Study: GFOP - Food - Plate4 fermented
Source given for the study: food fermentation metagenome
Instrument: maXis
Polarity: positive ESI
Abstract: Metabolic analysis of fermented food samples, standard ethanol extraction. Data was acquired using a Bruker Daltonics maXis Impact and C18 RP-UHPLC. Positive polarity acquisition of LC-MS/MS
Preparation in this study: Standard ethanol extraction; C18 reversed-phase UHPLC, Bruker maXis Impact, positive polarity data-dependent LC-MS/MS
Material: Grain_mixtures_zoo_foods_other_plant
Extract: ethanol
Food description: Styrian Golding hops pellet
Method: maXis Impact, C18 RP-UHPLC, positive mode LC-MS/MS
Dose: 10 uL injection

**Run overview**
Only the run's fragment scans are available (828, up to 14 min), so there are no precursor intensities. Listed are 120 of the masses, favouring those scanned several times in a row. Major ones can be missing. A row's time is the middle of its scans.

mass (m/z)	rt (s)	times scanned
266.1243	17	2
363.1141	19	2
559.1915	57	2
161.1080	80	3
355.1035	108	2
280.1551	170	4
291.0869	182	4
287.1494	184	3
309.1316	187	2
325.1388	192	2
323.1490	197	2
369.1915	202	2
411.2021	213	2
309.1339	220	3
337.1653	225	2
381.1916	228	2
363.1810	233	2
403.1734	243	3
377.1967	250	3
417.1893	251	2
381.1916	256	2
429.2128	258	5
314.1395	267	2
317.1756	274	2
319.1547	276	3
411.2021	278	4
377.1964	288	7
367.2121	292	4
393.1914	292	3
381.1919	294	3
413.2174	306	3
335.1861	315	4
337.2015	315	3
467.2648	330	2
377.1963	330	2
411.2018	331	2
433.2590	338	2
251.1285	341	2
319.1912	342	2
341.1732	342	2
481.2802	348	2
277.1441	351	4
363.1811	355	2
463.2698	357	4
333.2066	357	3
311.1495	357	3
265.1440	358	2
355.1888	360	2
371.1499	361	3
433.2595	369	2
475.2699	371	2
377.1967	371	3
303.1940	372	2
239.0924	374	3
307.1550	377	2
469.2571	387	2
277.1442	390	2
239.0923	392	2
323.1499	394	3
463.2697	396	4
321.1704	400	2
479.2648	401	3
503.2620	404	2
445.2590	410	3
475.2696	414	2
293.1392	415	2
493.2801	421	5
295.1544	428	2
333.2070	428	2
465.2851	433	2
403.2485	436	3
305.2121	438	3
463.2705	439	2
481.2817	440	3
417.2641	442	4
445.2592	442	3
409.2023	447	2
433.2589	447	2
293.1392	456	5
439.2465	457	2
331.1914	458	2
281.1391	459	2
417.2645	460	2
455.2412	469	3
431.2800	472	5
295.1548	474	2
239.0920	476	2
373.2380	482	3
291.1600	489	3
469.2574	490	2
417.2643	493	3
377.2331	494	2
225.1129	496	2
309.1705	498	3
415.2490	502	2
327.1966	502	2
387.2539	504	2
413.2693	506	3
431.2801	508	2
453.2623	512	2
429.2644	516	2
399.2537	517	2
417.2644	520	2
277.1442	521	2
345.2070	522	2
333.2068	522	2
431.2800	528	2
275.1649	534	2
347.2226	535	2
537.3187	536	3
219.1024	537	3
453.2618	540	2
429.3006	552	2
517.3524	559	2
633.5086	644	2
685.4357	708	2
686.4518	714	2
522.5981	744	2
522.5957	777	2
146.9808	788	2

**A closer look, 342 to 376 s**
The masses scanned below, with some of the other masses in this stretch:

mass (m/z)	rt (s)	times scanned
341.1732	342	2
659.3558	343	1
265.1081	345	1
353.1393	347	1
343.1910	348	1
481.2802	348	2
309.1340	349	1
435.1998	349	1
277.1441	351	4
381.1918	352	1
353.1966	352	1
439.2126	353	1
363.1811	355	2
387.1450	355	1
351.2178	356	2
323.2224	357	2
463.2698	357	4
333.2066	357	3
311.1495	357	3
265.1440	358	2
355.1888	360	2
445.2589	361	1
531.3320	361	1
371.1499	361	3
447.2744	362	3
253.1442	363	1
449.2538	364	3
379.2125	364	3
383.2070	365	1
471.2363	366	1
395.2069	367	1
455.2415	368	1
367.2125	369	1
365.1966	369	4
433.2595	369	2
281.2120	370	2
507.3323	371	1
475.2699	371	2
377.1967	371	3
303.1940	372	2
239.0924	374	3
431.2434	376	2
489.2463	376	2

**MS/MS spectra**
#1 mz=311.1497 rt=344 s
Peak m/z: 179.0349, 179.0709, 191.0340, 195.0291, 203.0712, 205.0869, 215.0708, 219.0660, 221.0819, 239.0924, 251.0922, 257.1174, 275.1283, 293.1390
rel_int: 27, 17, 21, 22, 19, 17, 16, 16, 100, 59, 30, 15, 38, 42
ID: The ion is C16H23O6+.
Annotated peaks:
293.1390: C16H21O5+
275.1283: C16H19O4+
257.1174: C16H17O3+
251.0922: C13H15O5+
239.0924: C12H15O5+
221.0819: C12H13O4+
215.0708: C13H11O3+
205.0869: C12H13O3+
195.0291: C9H7O5+
179.0709: C10H11O3+
179.0349: C9H7O4+

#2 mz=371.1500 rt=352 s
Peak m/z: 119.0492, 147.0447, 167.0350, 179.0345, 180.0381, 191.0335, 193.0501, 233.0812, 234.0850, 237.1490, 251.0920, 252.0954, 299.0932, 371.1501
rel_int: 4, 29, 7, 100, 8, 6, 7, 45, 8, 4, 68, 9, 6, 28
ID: Likely formula C21H22O6 ([M+H]+, ion C21H23O6+).
Annotated peaks:
371.1501: C21H23O6+ (precursor)
299.0932: C17H15O5+
251.0920: C13H15O5+
233.0812: C13H13O4+
193.0501: C10H9O4+
179.0345: C9H7O4+
167.0350: C8H7O4+
147.0447: C9H7O2+
119.0492: C8H7O+

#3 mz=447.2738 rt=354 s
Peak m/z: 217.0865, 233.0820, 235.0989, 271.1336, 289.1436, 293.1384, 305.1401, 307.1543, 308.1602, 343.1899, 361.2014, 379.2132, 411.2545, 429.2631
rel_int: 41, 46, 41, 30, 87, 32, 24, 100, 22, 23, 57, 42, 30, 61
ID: Likely formula C26H38O6 ([M+H]+, ion C26H39O6+).
Annotated peaks:
411.2545: C26H35O4+
379.2132: C21H31O6+
361.2014: C21H29O5+
307.1543: C17H23O5+
305.1401: C17H21O5+
293.1384: C16H21O5+
289.1436: C17H21O4+
271.1336: C17H19O3+
235.0989: C13H15O4+
233.0820: C13H13O4+
217.0865: C13H13O3+

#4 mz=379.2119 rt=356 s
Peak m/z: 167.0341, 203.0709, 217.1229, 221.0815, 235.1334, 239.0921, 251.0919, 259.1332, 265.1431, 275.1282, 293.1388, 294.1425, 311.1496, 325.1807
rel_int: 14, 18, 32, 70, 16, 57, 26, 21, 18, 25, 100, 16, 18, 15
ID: Likely formula C21H30O6 ([M+H]+, ion C21H31O6+).
Annotated peaks:
325.1807: C21H25O3+
311.1496: C16H23O6+
293.1388: C16H21O5+
275.1282: C16H19O4+
259.1332: C16H19O3+
251.0919: C13H15O5+
239.0921: C12H15O5+
235.1334: C14H19O3+
221.0815: C12H13O4+
217.1229: C14H17O2+
203.0709: C12H11O3+
167.0341: C8H7O4+

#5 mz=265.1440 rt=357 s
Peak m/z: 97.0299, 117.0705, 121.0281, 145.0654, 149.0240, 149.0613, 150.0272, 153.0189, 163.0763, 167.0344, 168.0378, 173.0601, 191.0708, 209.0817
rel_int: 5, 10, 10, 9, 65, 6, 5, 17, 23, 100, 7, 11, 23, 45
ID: Tentative composition C15H21O4+. The call may need more than this one scan.
Annotated peaks:
209.0817: C11H13O4+
191.0708: C11H11O3+
167.0344: C8H7O4+
163.0763: C10H11O2+
153.0189: C7H5O4+
149.0613: C9H9O2+
149.0240: C8H5O3+
145.0654: C10H9O+
121.0281: C7H5O2+
117.0705: C9H9+
Chance of each structure for C15H20O4 [M+H]+:
24% CCCCOC(=O)c1ccccc1C(=O)OCCC
76% something else

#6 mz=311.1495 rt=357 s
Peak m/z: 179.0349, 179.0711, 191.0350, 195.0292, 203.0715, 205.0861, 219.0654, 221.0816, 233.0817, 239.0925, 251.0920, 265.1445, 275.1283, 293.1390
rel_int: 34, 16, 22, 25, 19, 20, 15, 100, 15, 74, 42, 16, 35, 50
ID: The ion is C16H23O6+.
Annotated peaks:
293.1390: C16H21O5+
275.1283: C16H19O4+
265.1445: C15H21O4+
251.0920: C13H15O5+
239.0925: C12H15O5+
233.0817: C13H13O4+
221.0816: C12H13O4+
205.0861: C12H13O3+
195.0292: C9H7O5+
179.0711: C10H11O3+
179.0349: C9H7O4+

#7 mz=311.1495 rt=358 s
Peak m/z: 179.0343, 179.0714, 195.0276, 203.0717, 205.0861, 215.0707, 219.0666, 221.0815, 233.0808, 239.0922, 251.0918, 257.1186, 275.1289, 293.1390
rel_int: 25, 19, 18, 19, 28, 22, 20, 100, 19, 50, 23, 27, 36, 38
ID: The ion is C16H23O6+.
Annotated peaks:
293.1390: C16H21O5+
275.1289: C16H19O4+
257.1186: C16H17O3+
251.0918: C13H15O5+
239.0922: C12H15O5+
233.0808: C13H13O4+
221.0815: C12H13O4+
215.0707: C13H11O3+
205.0861: C12H13O3+
179.0714: C10H11O3+
179.0343: C9H7O4+

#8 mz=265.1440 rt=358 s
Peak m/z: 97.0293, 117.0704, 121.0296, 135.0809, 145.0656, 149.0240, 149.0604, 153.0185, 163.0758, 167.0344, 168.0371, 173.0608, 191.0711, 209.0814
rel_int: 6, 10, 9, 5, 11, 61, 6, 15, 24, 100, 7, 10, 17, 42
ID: Losses from the precursor: C4H8 to 209.0814. Ranked ion formulas (unconfirmed): C15H21O4+, score 0.77. Assuming C15H21O4+: assigned product ions: 209.0814 C11H13O4+, 191.0711 C11H11O3+, 167.0344 C8H7O4+, 163.0758 C10H11O2+, 153.0185 C7H5O4+, 149.0604 C9H9O2+, 149.0240 C8H5O3+, 145.0656 C10H9O+, 135.0809 C9H11O+, 121.0296 C7H5O2+, 117.0704 C9H9+, 97.0293 C5H5O2+. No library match.

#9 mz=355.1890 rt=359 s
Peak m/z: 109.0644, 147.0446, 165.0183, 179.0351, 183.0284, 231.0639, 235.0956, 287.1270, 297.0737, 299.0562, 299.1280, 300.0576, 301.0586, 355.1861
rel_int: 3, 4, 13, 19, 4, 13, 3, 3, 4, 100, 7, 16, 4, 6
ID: The ion is C20H28NaO4+. This ion alone may not settle the call. Much of the strong signal is not assigned to this ion.

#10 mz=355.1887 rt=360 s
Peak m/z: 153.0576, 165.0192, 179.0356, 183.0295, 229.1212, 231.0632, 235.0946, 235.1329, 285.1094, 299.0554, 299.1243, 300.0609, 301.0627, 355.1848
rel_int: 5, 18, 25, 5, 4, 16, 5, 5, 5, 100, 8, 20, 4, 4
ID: The ion is C20H28NaO4+. This ion alone may not settle the call. Much of the strong signal is not assigned to this ion.

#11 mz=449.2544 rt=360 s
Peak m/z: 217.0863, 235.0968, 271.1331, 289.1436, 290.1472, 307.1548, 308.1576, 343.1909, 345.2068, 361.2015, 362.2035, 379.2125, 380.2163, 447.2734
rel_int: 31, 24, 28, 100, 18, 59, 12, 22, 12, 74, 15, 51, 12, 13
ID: Tentative composition C25H37O7+.
Annotated peaks:
379.2125: C21H31O6+
361.2015: C21H29O5+
345.2068: C21H29O4+
343.1909: C21H27O4+
307.1548: C17H23O5+
289.1436: C17H21O4+
271.1331: C17H19O3+
235.0968: C13H15O4+
217.0863: C13H13O3+

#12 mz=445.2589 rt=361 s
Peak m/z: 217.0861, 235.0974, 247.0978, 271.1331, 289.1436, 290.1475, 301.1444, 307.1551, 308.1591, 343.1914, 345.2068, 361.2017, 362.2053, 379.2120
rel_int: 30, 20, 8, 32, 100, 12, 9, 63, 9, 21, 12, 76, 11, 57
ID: Tentative composition C26H37O6+.
Annotated peaks:
379.2120: C21H31O6+
361.2017: C21H29O5+
345.2068: C21H29O4+
343.1914: C21H27O4+
307.1551: C17H23O5+
301.1444: C18H21O4+
289.1436: C17H21O4+
271.1331: C17H19O3+
247.0978: C14H15O4+
235.0974: C13H15O4+
217.0861: C13H13O3+

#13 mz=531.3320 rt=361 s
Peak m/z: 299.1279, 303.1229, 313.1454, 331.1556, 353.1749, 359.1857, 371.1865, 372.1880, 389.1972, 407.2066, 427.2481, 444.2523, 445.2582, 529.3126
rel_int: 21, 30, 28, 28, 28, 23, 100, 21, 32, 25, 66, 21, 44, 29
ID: Tentative composition C31H47O7+.
Annotated peaks:
444.2523: C26H36O6+•
427.2481: C26H35O5+
407.2066: C22H31O7+
389.1972: C22H29O6+
371.1865: C22H27O5+
359.1857: C21H27O5+
331.1556: C19H23O5+
313.1454: C19H21O4+
303.1229: C17H19O5+
299.1279: C18H19O4+

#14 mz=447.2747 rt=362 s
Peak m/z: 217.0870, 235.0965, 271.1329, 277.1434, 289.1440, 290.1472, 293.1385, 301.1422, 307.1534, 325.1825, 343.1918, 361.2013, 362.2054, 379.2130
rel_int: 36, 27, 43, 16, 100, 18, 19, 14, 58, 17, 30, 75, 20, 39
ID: Likely formula C26H38O6 ([M+H]+, ion C26H39O6+).
Annotated peaks:
379.2130: C21H31O6+
361.2013: C21H29O5+
343.1918: C21H27O4+
293.1385: C16H21O5+
289.1440: C17H21O4+
277.1434: C16H21O4+
271.1329: C17H19O3+
235.0965: C13H15O4+
217.0870: C13H13O3+

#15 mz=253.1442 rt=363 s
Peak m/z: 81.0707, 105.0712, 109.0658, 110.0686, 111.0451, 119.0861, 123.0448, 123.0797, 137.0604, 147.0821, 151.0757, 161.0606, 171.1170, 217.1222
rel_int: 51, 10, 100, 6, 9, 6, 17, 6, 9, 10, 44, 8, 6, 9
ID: The ion is C14H21O4+.
Annotated peaks:
217.1222: C14H17O2+
171.1170: C13H15+
151.0757: C9H11O2+
147.0821: C10H11O+
137.0604: C8H9O2+
123.0448: C7H7O2+
119.0861: C9H11+
111.0451: C6H7O2+
109.0658: C7H9O+
105.0712: C8H9+
81.0707: C6H9+

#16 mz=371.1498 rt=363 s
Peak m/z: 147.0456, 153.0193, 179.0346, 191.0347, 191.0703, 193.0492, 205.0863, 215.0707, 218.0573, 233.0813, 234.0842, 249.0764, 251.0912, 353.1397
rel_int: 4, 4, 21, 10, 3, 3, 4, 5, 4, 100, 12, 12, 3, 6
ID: Likely formula C21H22O6 ([M+H]+, ion C21H23O6+).
Annotated peaks:
353.1397: C21H21O5+
249.0764: C13H13O5+
233.0813: C13H13O4+
215.0707: C13H11O3+
191.0347: C10H7O4+
179.0346: C9H7O4+
153.0193: C7H5O4+

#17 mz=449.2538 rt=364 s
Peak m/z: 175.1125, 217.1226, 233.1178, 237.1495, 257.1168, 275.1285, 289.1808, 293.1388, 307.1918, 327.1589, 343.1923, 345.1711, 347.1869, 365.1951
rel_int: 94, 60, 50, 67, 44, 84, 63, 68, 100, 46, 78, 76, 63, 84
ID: Tentative composition C25H37O7+.
Annotated peaks:
347.1869: C20H27O5+
345.1711: C20H25O5+
343.1923: C21H27O4+
307.1918: C18H27O4+
293.1388: C16H21O5+
289.1808: C18H25O3+
275.1285: C16H19O4+
237.1495: C14H21O3+
233.1178: C14H17O3+
217.1226: C14H17O2+
175.1125: C12H15O+

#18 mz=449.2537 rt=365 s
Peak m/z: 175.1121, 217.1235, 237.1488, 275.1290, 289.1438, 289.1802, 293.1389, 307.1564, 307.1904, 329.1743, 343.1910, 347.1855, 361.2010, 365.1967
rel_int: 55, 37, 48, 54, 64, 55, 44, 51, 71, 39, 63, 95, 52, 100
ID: Tentative composition C25H37O7+.
Annotated peaks:
365.1967: C20H29O6+
361.2010: C21H29O5+
347.1855: C20H27O5+
343.1910: C21H27O4+
307.1904: C18H27O4+
307.1564: C17H23O5+
293.1389: C16H21O5+
289.1802: C18H25O3+
289.1438: C17H21O4+
275.1290: C16H19O4+
237.1488: C14H21O3+
217.1235: C14H17O2+
175.1121: C12H15O+

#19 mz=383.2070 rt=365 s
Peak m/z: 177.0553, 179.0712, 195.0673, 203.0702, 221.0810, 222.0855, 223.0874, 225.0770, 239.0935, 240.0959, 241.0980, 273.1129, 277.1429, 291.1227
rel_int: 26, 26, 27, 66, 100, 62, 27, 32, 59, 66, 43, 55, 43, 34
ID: Likely formula C20H30O7 ([M+H]+, ion C20H31O7+).

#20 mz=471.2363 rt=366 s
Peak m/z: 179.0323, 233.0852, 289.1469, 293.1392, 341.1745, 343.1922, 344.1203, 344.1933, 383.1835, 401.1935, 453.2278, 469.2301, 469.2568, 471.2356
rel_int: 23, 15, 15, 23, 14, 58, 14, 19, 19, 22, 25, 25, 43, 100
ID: Tentative composition C25H36NaO7+. This ion alone may not settle the call.
Annotated peaks:
471.2356: C25H36NaO7+ (precursor)
453.2278: C25H34NaO6+
401.1935: C21H30NaO6+
383.1835: C21H28NaO5+
343.1922: C21H27O4+
341.1745: C19H26NaO4+
293.1392: C16H21O5+
179.0323: C7H8NaO4+

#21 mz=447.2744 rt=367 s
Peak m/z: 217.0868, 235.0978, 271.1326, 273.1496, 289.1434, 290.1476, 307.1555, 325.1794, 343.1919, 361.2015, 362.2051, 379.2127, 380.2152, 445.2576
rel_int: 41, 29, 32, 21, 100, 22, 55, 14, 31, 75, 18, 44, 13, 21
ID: Likely formula C26H38O6 ([M+H]+, ion C26H39O6+).
Annotated peaks:
379.2127: C21H31O6+
361.2015: C21H29O5+
343.1919: C21H27O4+
307.1555: C17H23O5+
289.1434: C17H21O4+
273.1496: C17H21O3+
235.0978: C13H15O4+
217.0868: C13H13O3+

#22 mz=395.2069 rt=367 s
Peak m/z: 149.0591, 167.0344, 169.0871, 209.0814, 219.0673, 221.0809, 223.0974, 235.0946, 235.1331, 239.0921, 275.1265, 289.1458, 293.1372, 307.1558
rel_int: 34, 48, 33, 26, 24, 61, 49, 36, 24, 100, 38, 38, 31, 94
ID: Tentative composition C21H31O7+.
Annotated peaks:
307.1558: C17H23O5+
289.1458: C17H21O4+
239.0921: C12H15O5+
235.1331: C14H19O3+
223.0974: C12H15O4+
221.0809: C12H13O4+
219.0673: C12H11O4+
209.0814: C11H13O4+
169.0871: C9H13O3+
167.0344: C8H7O4+
Chance of each structure for C21H30O7 [M+H]+:
20% 1beta-Methoxydiversifolin 3-O-methyl ether, C=C1C(=O)OC2C=C(C)C3(OC)CC(OC)C(C)(CC(OC(=O)C(C)C)C12)O3
7% C=C1COC(=O)C2C=C(C)C3(OC)CC(O)C(C)(CC(OC(=O)C(C)C)C12)O3
5% C=C1C(=O)OC2C=C(C)C3(OC)CCC(CO)(CC(OC(=O)C(C)CC)C12)O3
3% C=C1COC(=O)C2C=C(C)C3(O)CC(OC)C(C)(CC(OC(=O)C(C)C)C12)O3
3% C=C1C(=O)OC2C=C(C)C3(O)CC(OCC)C(C)(CC(OC(=O)C(C)C)C12)O3
62% something else

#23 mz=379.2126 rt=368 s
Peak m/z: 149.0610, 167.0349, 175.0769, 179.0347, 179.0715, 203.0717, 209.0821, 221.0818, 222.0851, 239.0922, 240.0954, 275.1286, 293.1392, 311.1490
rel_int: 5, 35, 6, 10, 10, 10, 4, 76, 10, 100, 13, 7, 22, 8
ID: Likely formula C21H30O6 ([M+H]+, ion C21H31O6+). This scan alone may not settle the call.
Annotated peaks:
311.1490: C16H23O6+
293.1392: C16H21O5+
275.1286: C16H19O4+
239.0922: C12H15O5+
221.0818: C12H13O4+
209.0821: C11H13O4+
203.0717: C12H11O3+
179.0715: C10H11O3+
179.0347: C9H7O4+
175.0769: C11H11O2+
167.0349: C8H7O4+
149.0610: C9H9O2+
Chance of each structure for C21H30O6 [M+H]+:
18% CCC(C)C(=O)C1=C(O)C(O)(CC=C(C)C)C(O)(C(=O)CC=C(C)C)C1=O
5% CC(C)=CCC1(O)C(=O)C(C(=O)CC(C)C)=C(O)C2=C1OC(C(C)(C)O)C2
4% CC(C)=CCC1=C2OC(C(C)(C)O)CC2(O)C(=O)C(C(=O)CC(C)C)=C1O
3% CC(C)=CCC1(O)C(=O)C(C(=O)CC(C)C)=C(O)C2=C1OC(C)(C)C(O)C2
70% something else

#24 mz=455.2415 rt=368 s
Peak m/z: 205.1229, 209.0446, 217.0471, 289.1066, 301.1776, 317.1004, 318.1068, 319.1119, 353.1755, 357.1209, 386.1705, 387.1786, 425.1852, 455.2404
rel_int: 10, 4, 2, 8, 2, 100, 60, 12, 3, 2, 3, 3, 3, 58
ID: Tentative composition C25H36NaO6+.
Annotated peaks:
455.2404: C25H36NaO6+ (precursor)
317.1004: C15H18NaO6+
289.1066: C14H18NaO5+
209.0446: C10H9O5+
205.1229: C13H17O2+

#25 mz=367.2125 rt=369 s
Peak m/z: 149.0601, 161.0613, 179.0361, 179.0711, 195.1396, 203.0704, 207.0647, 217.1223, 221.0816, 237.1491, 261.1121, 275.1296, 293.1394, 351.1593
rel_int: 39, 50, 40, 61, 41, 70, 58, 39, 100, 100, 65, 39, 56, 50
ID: The ion is C20H31O6+.
Annotated peaks:
293.1394: C16H21O5+
237.1491: C14H21O3+
221.0816: C12H13O4+
217.1223: C14H17O2+
195.1396: C12H19O2+
179.0711: C10H11O3+
161.0613: C10H9O2+
149.0601: C9H9O2+

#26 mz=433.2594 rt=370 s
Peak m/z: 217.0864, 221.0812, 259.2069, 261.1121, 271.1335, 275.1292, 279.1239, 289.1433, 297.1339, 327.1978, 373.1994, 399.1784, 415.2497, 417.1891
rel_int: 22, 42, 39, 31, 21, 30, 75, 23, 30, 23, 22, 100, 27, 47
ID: Tentative composition C25H37O6+.
Annotated peaks:
415.2497: C25H35O5+
327.1978: C21H27O3+
297.1339: C15H21O6+
289.1433: C17H21O4+
279.1239: C15H19O5+
275.1292: C16H19O4+
271.1335: C17H19O3+
261.1121: C15H17O4+
259.2069: C18H27O+
221.0812: C12H13O4+
217.0864: C13H13O3+

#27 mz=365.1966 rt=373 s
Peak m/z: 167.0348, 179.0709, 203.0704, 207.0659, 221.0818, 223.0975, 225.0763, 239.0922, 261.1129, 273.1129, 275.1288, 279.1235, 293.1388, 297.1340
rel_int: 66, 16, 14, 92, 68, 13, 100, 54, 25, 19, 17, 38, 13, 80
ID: Likely formula C20H28O6 ([M+H]+, ion C20H29O6+).
Annotated peaks:
297.1340: C15H21O6+
293.1388: C16H21O5+
279.1235: C15H19O5+
275.1288: C16H19O4+
261.1129: C15H17O4+
239.0922: C12H15O5+
225.0763: C11H13O5+
223.0975: C12H15O4+
221.0818: C12H13O4+
207.0659: C11H11O4+
203.0704: C12H11O3+
179.0709: C10H11O3+
167.0348: C8H7O4+
Chance of each structure for C20H28O6 [M+H]+:
18% CC(C)=CCC1(O)C(=O)C(C(=O)C(C)C)=C(O)C2=C1OC(C(C)(C)O)C2
8% CC(C)=CCC1(O)C(=O)C(C(=O)C(C)C)=C(O)C2=C1OC(C)(C)C(O)C2
74% something else

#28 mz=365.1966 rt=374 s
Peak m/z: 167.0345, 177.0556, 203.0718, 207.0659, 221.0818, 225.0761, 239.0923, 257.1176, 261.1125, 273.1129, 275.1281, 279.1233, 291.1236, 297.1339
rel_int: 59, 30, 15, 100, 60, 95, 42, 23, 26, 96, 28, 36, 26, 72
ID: Likely formula C20H28O6 ([M+H]+, ion C20H29O6+).
Annotated peaks:
297.1339: C15H21O6+
291.1236: C16H19O5+
279.1233: C15H19O5+
275.1281: C16H19O4+
261.1125: C15H17O4+
239.0923: C12H15O5+
225.0761: C11H13O5+
221.0818: C12H13O4+
207.0659: C11H11O4+
203.0718: C12H11O3+
177.0556: C10H9O3+
167.0345: C8H7O4+
Chance of each structure for C20H28O6 [M+H]+:
18% CC(C)=CCC1(O)C(=O)C(C(=O)C(C)C)=C(O)C2=C1OC(C(C)(C)O)C2
8% CC(C)=CCC1(O)C(=O)C(C(=O)C(C)C)=C(O)C2=C1OC(C)(C)C(O)C2
74% something else

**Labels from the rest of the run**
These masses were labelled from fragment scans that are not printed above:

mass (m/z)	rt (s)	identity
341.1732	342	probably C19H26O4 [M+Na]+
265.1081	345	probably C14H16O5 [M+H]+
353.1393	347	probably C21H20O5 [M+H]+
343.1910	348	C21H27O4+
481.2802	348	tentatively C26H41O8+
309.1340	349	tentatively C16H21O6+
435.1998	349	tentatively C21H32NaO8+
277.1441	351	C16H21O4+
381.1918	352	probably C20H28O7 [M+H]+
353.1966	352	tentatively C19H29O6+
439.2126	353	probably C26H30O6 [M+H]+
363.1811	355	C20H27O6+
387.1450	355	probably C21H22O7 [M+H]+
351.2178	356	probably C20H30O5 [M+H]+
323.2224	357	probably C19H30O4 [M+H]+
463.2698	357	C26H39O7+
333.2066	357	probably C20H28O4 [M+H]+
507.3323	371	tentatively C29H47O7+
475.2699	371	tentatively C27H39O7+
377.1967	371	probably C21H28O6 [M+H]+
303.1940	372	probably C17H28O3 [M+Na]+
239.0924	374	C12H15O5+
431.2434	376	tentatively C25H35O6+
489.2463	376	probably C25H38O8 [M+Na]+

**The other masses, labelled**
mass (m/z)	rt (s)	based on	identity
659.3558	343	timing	probably [2M+Na]+ of the molecule that gives 341.1732 (C19H26O4)
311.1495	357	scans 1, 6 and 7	C16H23O6+
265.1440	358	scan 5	tentatively C15H21O4+
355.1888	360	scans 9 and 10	probably C20H28NaO4+ (the spectrum may be mixed)
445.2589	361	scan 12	tentatively C26H37O6+
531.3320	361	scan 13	tentatively C31H47O7+
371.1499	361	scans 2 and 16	probably C21H22O6 [M+H]+
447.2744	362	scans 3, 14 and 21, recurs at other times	probably C26H38O6 [M+H]+ (perhaps background, or a peak's tail)
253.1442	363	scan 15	C14H21O4+
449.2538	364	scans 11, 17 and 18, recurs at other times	tentatively C25H37O7+ (perhaps background, or a peak's tail)
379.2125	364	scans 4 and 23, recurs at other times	probably C21H30O6 [M+H]+ (perhaps background, or a peak's tail)
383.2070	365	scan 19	probably C20H30O7 [M+H]+
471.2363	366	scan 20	tentatively C25H36NaO7+
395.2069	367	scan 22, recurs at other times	tentatively C21H31O7+ (perhaps background, or a peak's tail)
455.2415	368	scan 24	tentatively C25H36NaO6+
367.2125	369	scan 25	C20H31O6+
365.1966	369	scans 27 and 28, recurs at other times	probably C20H28O6 [M+H]+ (perhaps background, or a peak's tail)
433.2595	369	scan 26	tentatively C25H37O6+
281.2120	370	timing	probably [M+H]+ of the molecule that gives 303.1940 (C17H28O3)

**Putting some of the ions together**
- At 342 s, 2 masses probably come from one molecule, C19H26O4: 341.1732 [M+Na]+ and 659.3558 [2M+Na]+.
- At 372 s, 2 masses probably come from one molecule, C17H28O3: 303.1940 [M+Na]+ and 281.2120 [M+H]+.